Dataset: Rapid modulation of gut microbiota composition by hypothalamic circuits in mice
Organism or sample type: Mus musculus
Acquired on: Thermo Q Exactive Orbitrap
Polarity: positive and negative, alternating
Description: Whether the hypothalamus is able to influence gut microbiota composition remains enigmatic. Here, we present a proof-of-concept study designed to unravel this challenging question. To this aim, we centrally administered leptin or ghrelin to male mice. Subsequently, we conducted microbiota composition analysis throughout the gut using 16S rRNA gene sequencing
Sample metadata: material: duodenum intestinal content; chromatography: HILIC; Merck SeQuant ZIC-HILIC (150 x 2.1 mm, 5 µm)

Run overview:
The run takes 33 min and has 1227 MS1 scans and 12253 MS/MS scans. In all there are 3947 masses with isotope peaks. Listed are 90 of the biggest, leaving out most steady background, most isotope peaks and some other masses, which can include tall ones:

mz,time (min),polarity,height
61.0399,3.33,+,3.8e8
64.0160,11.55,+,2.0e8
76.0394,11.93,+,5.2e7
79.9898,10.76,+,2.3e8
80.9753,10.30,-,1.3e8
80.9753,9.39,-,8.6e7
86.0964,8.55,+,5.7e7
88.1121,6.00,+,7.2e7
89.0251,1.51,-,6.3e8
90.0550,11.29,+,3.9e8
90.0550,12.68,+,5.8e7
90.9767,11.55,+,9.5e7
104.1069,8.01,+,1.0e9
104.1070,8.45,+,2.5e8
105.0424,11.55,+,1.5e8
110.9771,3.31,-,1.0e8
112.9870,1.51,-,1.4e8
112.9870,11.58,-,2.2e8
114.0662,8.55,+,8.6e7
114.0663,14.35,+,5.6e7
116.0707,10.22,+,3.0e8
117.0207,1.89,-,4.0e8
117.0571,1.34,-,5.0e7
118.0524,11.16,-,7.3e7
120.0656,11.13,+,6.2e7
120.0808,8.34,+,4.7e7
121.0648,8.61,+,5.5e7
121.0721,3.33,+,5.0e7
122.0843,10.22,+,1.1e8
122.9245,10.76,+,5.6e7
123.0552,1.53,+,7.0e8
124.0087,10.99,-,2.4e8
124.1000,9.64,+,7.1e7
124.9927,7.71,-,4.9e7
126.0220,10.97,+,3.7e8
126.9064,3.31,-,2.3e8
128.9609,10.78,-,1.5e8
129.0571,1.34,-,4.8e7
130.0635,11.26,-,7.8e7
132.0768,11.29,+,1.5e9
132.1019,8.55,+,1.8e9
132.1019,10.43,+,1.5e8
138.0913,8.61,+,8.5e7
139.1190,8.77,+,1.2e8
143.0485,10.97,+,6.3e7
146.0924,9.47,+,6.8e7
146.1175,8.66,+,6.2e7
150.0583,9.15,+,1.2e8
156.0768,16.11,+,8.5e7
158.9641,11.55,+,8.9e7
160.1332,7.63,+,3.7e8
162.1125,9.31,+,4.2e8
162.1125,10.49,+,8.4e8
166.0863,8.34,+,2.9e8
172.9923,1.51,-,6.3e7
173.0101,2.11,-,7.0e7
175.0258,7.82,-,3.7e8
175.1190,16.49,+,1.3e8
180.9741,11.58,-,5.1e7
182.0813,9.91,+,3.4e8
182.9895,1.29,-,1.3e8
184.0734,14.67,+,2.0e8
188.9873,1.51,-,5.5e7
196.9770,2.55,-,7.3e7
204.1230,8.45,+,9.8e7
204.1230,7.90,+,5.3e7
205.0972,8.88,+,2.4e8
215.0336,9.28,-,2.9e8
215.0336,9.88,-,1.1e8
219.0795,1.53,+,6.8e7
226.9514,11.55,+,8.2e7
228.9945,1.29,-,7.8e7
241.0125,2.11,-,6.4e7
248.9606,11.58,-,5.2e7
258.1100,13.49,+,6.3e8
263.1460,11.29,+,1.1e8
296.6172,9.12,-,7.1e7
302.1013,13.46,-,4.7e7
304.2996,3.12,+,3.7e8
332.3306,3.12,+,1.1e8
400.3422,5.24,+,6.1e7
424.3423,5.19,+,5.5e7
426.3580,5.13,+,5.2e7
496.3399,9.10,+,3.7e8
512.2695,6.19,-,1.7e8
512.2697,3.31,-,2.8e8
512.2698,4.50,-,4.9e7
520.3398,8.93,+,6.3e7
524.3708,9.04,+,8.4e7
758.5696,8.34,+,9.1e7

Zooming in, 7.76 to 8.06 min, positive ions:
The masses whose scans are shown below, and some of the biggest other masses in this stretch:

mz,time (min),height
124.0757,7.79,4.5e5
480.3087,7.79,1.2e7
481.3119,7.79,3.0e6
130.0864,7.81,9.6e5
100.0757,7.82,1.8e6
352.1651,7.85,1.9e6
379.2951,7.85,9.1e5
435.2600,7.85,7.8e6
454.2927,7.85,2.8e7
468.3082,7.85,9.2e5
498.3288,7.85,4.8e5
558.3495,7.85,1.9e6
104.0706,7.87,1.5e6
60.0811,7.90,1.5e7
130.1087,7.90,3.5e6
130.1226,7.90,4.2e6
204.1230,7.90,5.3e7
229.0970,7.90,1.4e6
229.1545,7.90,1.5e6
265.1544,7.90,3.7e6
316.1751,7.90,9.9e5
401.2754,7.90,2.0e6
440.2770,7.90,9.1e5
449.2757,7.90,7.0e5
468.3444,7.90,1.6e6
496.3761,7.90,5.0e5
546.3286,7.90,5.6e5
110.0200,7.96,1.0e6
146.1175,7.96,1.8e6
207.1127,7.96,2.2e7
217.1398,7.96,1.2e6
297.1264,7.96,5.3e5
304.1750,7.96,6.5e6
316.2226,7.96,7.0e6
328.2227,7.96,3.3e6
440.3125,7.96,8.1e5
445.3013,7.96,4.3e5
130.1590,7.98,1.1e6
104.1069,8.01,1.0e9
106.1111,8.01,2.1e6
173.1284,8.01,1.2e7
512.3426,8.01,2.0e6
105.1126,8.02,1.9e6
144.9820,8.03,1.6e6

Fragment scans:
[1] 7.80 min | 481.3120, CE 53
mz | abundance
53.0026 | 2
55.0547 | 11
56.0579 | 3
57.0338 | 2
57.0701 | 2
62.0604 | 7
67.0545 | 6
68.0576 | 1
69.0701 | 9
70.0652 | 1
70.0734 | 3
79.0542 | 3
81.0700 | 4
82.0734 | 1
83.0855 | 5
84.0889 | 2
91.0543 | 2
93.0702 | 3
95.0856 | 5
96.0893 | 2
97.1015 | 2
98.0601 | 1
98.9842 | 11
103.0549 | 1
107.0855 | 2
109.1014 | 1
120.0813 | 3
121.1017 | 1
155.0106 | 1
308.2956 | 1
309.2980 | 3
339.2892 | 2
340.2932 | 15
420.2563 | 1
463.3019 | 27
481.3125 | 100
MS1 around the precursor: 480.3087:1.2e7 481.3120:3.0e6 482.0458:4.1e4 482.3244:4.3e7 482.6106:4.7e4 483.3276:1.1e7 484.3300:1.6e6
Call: Composition C23H47NO7P+; not identified further. Likely class: Glycerophospholipids. The selected precursor is its M+1 isotope peak.

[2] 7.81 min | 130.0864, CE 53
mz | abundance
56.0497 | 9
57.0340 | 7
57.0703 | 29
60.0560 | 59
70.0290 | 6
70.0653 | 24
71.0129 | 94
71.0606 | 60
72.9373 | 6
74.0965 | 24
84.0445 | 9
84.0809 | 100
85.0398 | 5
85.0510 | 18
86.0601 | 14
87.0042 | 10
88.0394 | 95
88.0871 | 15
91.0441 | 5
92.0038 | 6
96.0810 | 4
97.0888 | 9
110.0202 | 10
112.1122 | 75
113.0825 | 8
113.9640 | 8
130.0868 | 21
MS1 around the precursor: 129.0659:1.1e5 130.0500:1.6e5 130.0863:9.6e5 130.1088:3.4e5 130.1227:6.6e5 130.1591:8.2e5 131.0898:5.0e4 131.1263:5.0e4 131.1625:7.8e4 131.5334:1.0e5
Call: Likely formula C6H11NO2 ([M+H]+, ion C6H12NO2+). The spectrum may be mixed.
Candidates for C6H11NO2 [M+H]+, with the chance of each:
  2-imino-4-methylpentanoic acid, CC(C)CC(=N)C(=O)O: 4%
  3-oxo-N-propan-2-ylpropanamide, CC(C)NC(=O)CC=O: 4%
  3-(propylamino)prop-2-enoic acid, CCCNC=CC(=O)O: 4%
  not listed: 88%
Annotated peaks:
  130.0868 C6H12NO2+ precursor
  88.0394 C3H6NO2+ (C3H6 lost)
  86.0601 C4H8NO+ (C2H4O lost)
  84.0809 C5H10N+ (CH2O2 lost)
  84.0445 C4H6NO+ (C2H6O lost)
  74.0965 C4H12N+ (C2O2 lost)
  71.0129 C3H3O2+ (C3H9N lost)
  70.0653 C4H8N+ (C2H4O2 lost)
  70.0290 C3H4NO+ (C3H8O lost)
  57.0703 C4H9+ (C2H3NO2 lost)
  57.0340 C3H5O+ (C3H7NO lost)
  56.0497 C3H6N+ (C3H6O2 lost)

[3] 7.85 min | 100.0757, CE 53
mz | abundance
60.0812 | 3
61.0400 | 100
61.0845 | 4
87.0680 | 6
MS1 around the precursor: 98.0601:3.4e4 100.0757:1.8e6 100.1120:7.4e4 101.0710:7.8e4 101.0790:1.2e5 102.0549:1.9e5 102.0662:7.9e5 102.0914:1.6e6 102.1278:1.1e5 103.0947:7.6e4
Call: Ion formula probably C5H10NO+. A better scan would help confirm this. Some main peaks are unassigned, so the spectrum may be mixed.

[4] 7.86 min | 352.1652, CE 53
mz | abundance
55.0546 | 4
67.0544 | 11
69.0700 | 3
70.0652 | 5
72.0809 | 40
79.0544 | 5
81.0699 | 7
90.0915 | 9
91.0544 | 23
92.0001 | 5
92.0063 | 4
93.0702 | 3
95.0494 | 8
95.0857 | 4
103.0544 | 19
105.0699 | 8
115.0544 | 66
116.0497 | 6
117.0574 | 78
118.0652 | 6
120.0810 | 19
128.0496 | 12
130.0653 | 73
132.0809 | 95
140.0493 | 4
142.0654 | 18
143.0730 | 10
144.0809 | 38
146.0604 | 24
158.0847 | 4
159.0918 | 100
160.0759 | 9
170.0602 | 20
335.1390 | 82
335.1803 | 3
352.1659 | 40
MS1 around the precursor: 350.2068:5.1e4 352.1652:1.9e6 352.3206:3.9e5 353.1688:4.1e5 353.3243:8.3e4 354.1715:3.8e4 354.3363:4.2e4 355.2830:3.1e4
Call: [M+H]+ of C20H21N3O3. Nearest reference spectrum Trp-Phe, c1ccc(CC(NC(=O)C(N)Cc2c[nH]c3ccccc23)C(=O)O)cc1; the fit is partial, so an isomer is as likely. (Organic acids and derivatives / Carboxylic acids and derivatives).
Annotated peaks:
  352.1659 C20H22N3O3+ precursor
  335.1390 C20H19N2O3+ (NH3 lost)
  170.0602 C11H8NO+
  160.0759 C10H10NO+
  159.0918 C10H11N2+
  146.0604 C9H8NO+
  144.0809 C10H10N+
  142.0654 C10H8N+
  132.0809 C9H10N+
  130.0653 C9H8N+
  120.0810 C8H10N+
  118.0652 C8H8N+
  117.0574 C8H7N+•
  115.0544 C9H7+
  103.0544 C8H7+

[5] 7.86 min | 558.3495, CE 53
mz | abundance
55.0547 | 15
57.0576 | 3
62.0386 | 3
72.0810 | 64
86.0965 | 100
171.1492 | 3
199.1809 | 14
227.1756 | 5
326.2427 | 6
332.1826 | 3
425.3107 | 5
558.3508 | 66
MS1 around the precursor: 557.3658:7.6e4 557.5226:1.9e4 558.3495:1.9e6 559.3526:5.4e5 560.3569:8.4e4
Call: Fragments with one fitting formula: 86.0965 C5H12N+, 72.0810 C4H10N+, 55.0547 C4H7+. Possible markers: 86.0965 (leucine or isoleucine immonium).

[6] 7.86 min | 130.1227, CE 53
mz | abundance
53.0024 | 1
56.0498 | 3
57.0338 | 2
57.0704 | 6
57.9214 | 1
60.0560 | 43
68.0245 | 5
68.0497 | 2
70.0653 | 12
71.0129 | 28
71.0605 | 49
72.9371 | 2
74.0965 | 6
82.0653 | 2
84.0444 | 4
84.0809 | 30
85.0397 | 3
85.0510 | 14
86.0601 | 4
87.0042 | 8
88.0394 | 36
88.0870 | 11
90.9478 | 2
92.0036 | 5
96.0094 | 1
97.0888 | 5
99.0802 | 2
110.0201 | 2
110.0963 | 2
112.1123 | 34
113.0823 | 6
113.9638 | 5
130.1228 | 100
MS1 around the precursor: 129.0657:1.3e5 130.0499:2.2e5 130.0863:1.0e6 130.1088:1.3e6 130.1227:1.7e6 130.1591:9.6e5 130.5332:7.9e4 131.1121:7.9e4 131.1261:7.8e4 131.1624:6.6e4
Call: Likely formula C7H15NO ([M+H]+, ion C7H16NO+). The spectrum may be mixed.

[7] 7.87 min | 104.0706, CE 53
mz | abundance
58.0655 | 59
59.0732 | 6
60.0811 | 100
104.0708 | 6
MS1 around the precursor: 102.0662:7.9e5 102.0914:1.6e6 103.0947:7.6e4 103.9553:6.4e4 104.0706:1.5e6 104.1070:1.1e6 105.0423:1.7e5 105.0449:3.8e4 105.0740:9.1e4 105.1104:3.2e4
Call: Likely formula C4H9NO2 ([M+H]+, ion C4H10NO2+).
Annotated peaks:
  104.0708 C4H10NO2+ precursor
  60.0811 C3H10N+ (CO2 lost)
  58.0655 C3H8N+ (CH2O2 lost)

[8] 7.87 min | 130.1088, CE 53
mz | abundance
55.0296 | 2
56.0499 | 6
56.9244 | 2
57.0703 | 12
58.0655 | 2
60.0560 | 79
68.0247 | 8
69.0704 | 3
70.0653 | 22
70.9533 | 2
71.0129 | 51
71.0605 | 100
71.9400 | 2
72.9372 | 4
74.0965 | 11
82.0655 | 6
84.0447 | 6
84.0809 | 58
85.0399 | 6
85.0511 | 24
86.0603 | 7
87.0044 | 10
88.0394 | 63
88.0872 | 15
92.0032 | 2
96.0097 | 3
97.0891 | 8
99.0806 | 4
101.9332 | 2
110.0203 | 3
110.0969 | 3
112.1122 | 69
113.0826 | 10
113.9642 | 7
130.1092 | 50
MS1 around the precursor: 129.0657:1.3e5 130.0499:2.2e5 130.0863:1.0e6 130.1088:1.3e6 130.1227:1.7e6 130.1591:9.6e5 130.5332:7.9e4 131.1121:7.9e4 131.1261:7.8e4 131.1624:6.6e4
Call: Likely formula C4H11N5 ([M+H]+, ion C4H12N5+). The spectrum may be mixed.

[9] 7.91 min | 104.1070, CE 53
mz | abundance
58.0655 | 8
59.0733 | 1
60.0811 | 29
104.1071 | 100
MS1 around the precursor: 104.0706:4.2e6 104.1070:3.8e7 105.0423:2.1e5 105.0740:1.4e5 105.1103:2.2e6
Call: Tentatively Choline, C[N+](C)(C)CCO (C5H14NO, [M]+). Likely class: Organonitrogen compounds.
Candidates for C5H14NO [M]+, with the chance of each:
  Choline, C[N+](C)(C)CCO: 66%
  not listed: 34%
Annotated peaks:
  104.1071 C5H14NO+ precursor
  60.0811 C3H10N+ (C2H4O lost)
  58.0655 C3H8N+ (C2H6O lost)

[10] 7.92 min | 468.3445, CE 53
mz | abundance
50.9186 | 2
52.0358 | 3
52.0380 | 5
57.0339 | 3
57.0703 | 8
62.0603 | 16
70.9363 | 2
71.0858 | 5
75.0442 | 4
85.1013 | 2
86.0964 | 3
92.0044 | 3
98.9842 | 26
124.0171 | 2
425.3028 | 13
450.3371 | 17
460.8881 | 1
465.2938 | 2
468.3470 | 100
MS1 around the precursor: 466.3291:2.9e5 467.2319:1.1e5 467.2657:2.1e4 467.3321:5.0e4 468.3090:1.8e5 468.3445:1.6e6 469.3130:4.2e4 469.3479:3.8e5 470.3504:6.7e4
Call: Tentatively the lipid LPE O-18:0 (C23H50NO6P, [M+H]+).
Annotated peaks:
  468.3470 C23H51NO6P+ precursor
  425.3028 C21H46O6P+ (C2H5N lost)
  98.9842 H4O4P+
  86.0964 C5H12N+
  85.1013 C6H13+
  75.0442 C3H7O2+
  71.0858 C5H11+
  62.0603 C2H8NO+
  57.0703 C4H9+
  57.0339 C3H5O+

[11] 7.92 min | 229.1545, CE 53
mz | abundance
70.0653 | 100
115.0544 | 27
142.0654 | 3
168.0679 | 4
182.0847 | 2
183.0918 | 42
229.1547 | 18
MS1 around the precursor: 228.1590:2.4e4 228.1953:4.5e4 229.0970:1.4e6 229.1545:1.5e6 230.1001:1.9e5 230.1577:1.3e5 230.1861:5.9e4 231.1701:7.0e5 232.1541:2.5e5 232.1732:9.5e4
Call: Composition C11H21N2O3+; not identified further. Likely class: Carboxylic acids and derivatives. A better scan would help confirm this.
Annotated peaks:
  229.1547 C11H21N2O3+ precursor
  115.0544 C9H7+
  70.0653 C4H8N+

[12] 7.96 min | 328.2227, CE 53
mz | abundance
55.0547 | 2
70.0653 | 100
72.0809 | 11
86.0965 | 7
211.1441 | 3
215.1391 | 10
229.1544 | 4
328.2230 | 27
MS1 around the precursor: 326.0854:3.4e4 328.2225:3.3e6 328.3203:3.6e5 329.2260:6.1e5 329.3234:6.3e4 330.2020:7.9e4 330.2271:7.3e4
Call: Likely formula C16H29N3O4 ([M+H]+, ion C16H30N3O4+).
Candidates for C16H29N3O4 [M+H]+, with the chance of each:
  Ile-Pro-Val, CCC(C)C(N)C(=O)N1CCCC1C(=O)NC(C(=O)O)C(C)C: 28%
  Leu-Pro-Val, CC(C)CC(N)C(=O)N1CCCC1C(=O)NC(C(=O)O)C(C)C: 10%
  CCC(C)C(NC(=O)C1CCCN1C(=O)C(N)C(C)C)C(=O)O: 3%
  not listed: 59%
Annotated peaks:
  328.2230 C16H30N3O4+ precursor
  215.1391 C10H19N2O3+
  86.0965 C5H12N+
  72.0809 C4H10N+
  70.0653 C4H8N+

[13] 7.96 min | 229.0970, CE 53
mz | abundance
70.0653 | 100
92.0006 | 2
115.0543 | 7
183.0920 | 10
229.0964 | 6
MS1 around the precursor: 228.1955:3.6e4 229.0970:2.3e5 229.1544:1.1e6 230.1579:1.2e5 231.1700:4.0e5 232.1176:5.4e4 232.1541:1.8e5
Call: Likely formula C13H12N2O2 ([M+H]+, ion C13H13N2O2+). The spectrum may be mixed.
Candidates for C13H12N2O2 [M+H]+, with the chance of each:
  CC1=NC(C(=O)O)Cc2c1[nH]c1ccccc21: 31%
  not listed: 69%
Annotated peaks:
  229.0964 C13H13N2O2+ precursor
  183.0920 C12H11N2+ (CH2O2 lost)
  115.0543 C9H7+
  70.0653 C4H8N+

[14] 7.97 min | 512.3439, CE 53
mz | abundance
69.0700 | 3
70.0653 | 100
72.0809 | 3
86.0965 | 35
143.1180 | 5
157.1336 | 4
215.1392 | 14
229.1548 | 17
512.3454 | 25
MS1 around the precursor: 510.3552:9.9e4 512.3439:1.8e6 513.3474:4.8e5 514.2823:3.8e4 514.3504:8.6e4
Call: Composition C25H46N5O6+; not identified further. Likely class: Polypeptides.
Annotated peaks:
  512.3454 C25H46N5O6+ precursor
  229.1548 C11H21N2O3+
  215.1392 C10H19N2O3+
  157.1336 C8H17N2O+
  143.1180 C7H15N2O+
  86.0965 C5H12N+
  70.0653 C4H8N+

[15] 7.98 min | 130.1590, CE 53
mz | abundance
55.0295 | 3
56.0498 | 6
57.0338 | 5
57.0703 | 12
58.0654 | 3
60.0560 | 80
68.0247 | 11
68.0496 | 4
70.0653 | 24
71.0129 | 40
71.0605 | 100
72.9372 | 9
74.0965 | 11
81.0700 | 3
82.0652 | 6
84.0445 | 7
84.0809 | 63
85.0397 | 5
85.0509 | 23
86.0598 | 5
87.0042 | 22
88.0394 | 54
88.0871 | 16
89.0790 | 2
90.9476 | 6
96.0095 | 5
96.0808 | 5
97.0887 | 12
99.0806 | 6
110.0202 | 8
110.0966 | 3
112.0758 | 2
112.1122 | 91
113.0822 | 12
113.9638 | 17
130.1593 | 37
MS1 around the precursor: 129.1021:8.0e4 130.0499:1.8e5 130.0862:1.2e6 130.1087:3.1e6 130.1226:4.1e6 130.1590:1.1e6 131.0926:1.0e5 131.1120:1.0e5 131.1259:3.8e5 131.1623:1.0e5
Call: Composition C8H20N+; not identified further. Some main peaks are unassigned, so the spectrum may be mixed. The spectrum may be mixed.

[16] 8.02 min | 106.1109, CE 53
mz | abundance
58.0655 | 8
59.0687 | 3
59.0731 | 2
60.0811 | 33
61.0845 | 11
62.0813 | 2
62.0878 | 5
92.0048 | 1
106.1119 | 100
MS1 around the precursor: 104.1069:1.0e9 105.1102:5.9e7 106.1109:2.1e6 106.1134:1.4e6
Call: Fragments with one fitting formula: 60.0811 C3H10N+.

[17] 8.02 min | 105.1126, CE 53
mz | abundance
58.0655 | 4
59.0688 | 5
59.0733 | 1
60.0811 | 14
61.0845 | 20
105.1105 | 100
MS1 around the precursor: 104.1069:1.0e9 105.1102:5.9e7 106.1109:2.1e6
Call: Fragments with one fitting formula: 60.0811 C3H10N+, 58.0655 C3H8N+.

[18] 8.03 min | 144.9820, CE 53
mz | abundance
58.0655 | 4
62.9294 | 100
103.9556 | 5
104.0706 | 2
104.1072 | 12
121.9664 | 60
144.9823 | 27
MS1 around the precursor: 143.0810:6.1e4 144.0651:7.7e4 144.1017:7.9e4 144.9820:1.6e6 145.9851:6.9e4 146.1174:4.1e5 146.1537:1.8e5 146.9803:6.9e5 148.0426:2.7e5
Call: Likely inorganic or metal-containing ion.

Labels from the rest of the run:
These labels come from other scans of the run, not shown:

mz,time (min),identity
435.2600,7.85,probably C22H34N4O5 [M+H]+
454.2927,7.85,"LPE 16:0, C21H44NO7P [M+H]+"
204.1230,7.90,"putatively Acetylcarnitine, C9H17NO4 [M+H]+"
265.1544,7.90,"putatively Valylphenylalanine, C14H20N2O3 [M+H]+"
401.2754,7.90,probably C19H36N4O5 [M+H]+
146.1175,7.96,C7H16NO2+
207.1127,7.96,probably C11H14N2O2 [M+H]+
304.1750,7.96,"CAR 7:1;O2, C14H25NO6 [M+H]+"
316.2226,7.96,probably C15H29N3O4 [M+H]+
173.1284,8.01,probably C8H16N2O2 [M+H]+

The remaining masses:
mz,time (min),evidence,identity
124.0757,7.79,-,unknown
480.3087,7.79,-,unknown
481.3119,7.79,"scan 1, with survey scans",probably an isotope peak of 480.3087
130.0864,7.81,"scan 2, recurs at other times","probably C6H11NO2 [M+H]+ (the spectrum may be mixed) (perhaps background, or a peak's tail)"
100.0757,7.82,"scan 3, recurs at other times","tentatively C5H10NO+ (the spectrum may be mixed) (perhaps background, or a peak's tail)"
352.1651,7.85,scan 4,"tentatively Trp-Phe or an isomer, C20H21N3O3 [M+H]+"
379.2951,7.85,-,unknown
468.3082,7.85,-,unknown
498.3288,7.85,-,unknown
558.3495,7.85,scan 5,unknown
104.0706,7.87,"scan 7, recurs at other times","probably C4H9NO2 [M+H]+ (perhaps background, or a peak's tail)"
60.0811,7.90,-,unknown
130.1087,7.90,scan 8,probably C4H11N5 [M+H]+ (the spectrum may be mixed)
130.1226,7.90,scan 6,probably C7H15NO [M+H]+ (the spectrum may be mixed)
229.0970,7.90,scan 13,probably C13H12N2O2 [M+H]+ (the spectrum may be mixed)
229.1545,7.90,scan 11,probably C11H21N2O3+
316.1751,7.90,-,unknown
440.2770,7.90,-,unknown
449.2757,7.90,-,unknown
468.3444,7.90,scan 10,"tentatively LPE O-18:0, C23H50NO6P [M+H]+"
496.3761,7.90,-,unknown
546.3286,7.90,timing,probably [2M+NH4]+ of the molecule that gives 265.1544 (putatively Valylphenylalanine)
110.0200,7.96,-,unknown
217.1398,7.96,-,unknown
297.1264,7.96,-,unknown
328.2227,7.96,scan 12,probably C16H29N3O4 [M+H]+
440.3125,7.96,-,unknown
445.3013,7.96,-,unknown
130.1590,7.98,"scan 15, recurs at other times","probably C8H20N+ (the spectrum may be mixed) (perhaps background, or a peak's tail)"
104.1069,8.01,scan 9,"tentatively Choline, C5H14NO [M]+"
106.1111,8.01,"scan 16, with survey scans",probably an isotope peak of 104.1069
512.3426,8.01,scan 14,C25H46N5O6+
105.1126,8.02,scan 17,unknown
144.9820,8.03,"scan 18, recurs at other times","probably an inorganic or metal-containing ion (perhaps background, or a peak's tail)"

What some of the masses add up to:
- At 7.90 min, 2 masses probably come from one molecule, putatively Valylphenylalanine (C14H20N2O3): 265.1544 [M+H]+ and 546.3286 [2M+NH4]+.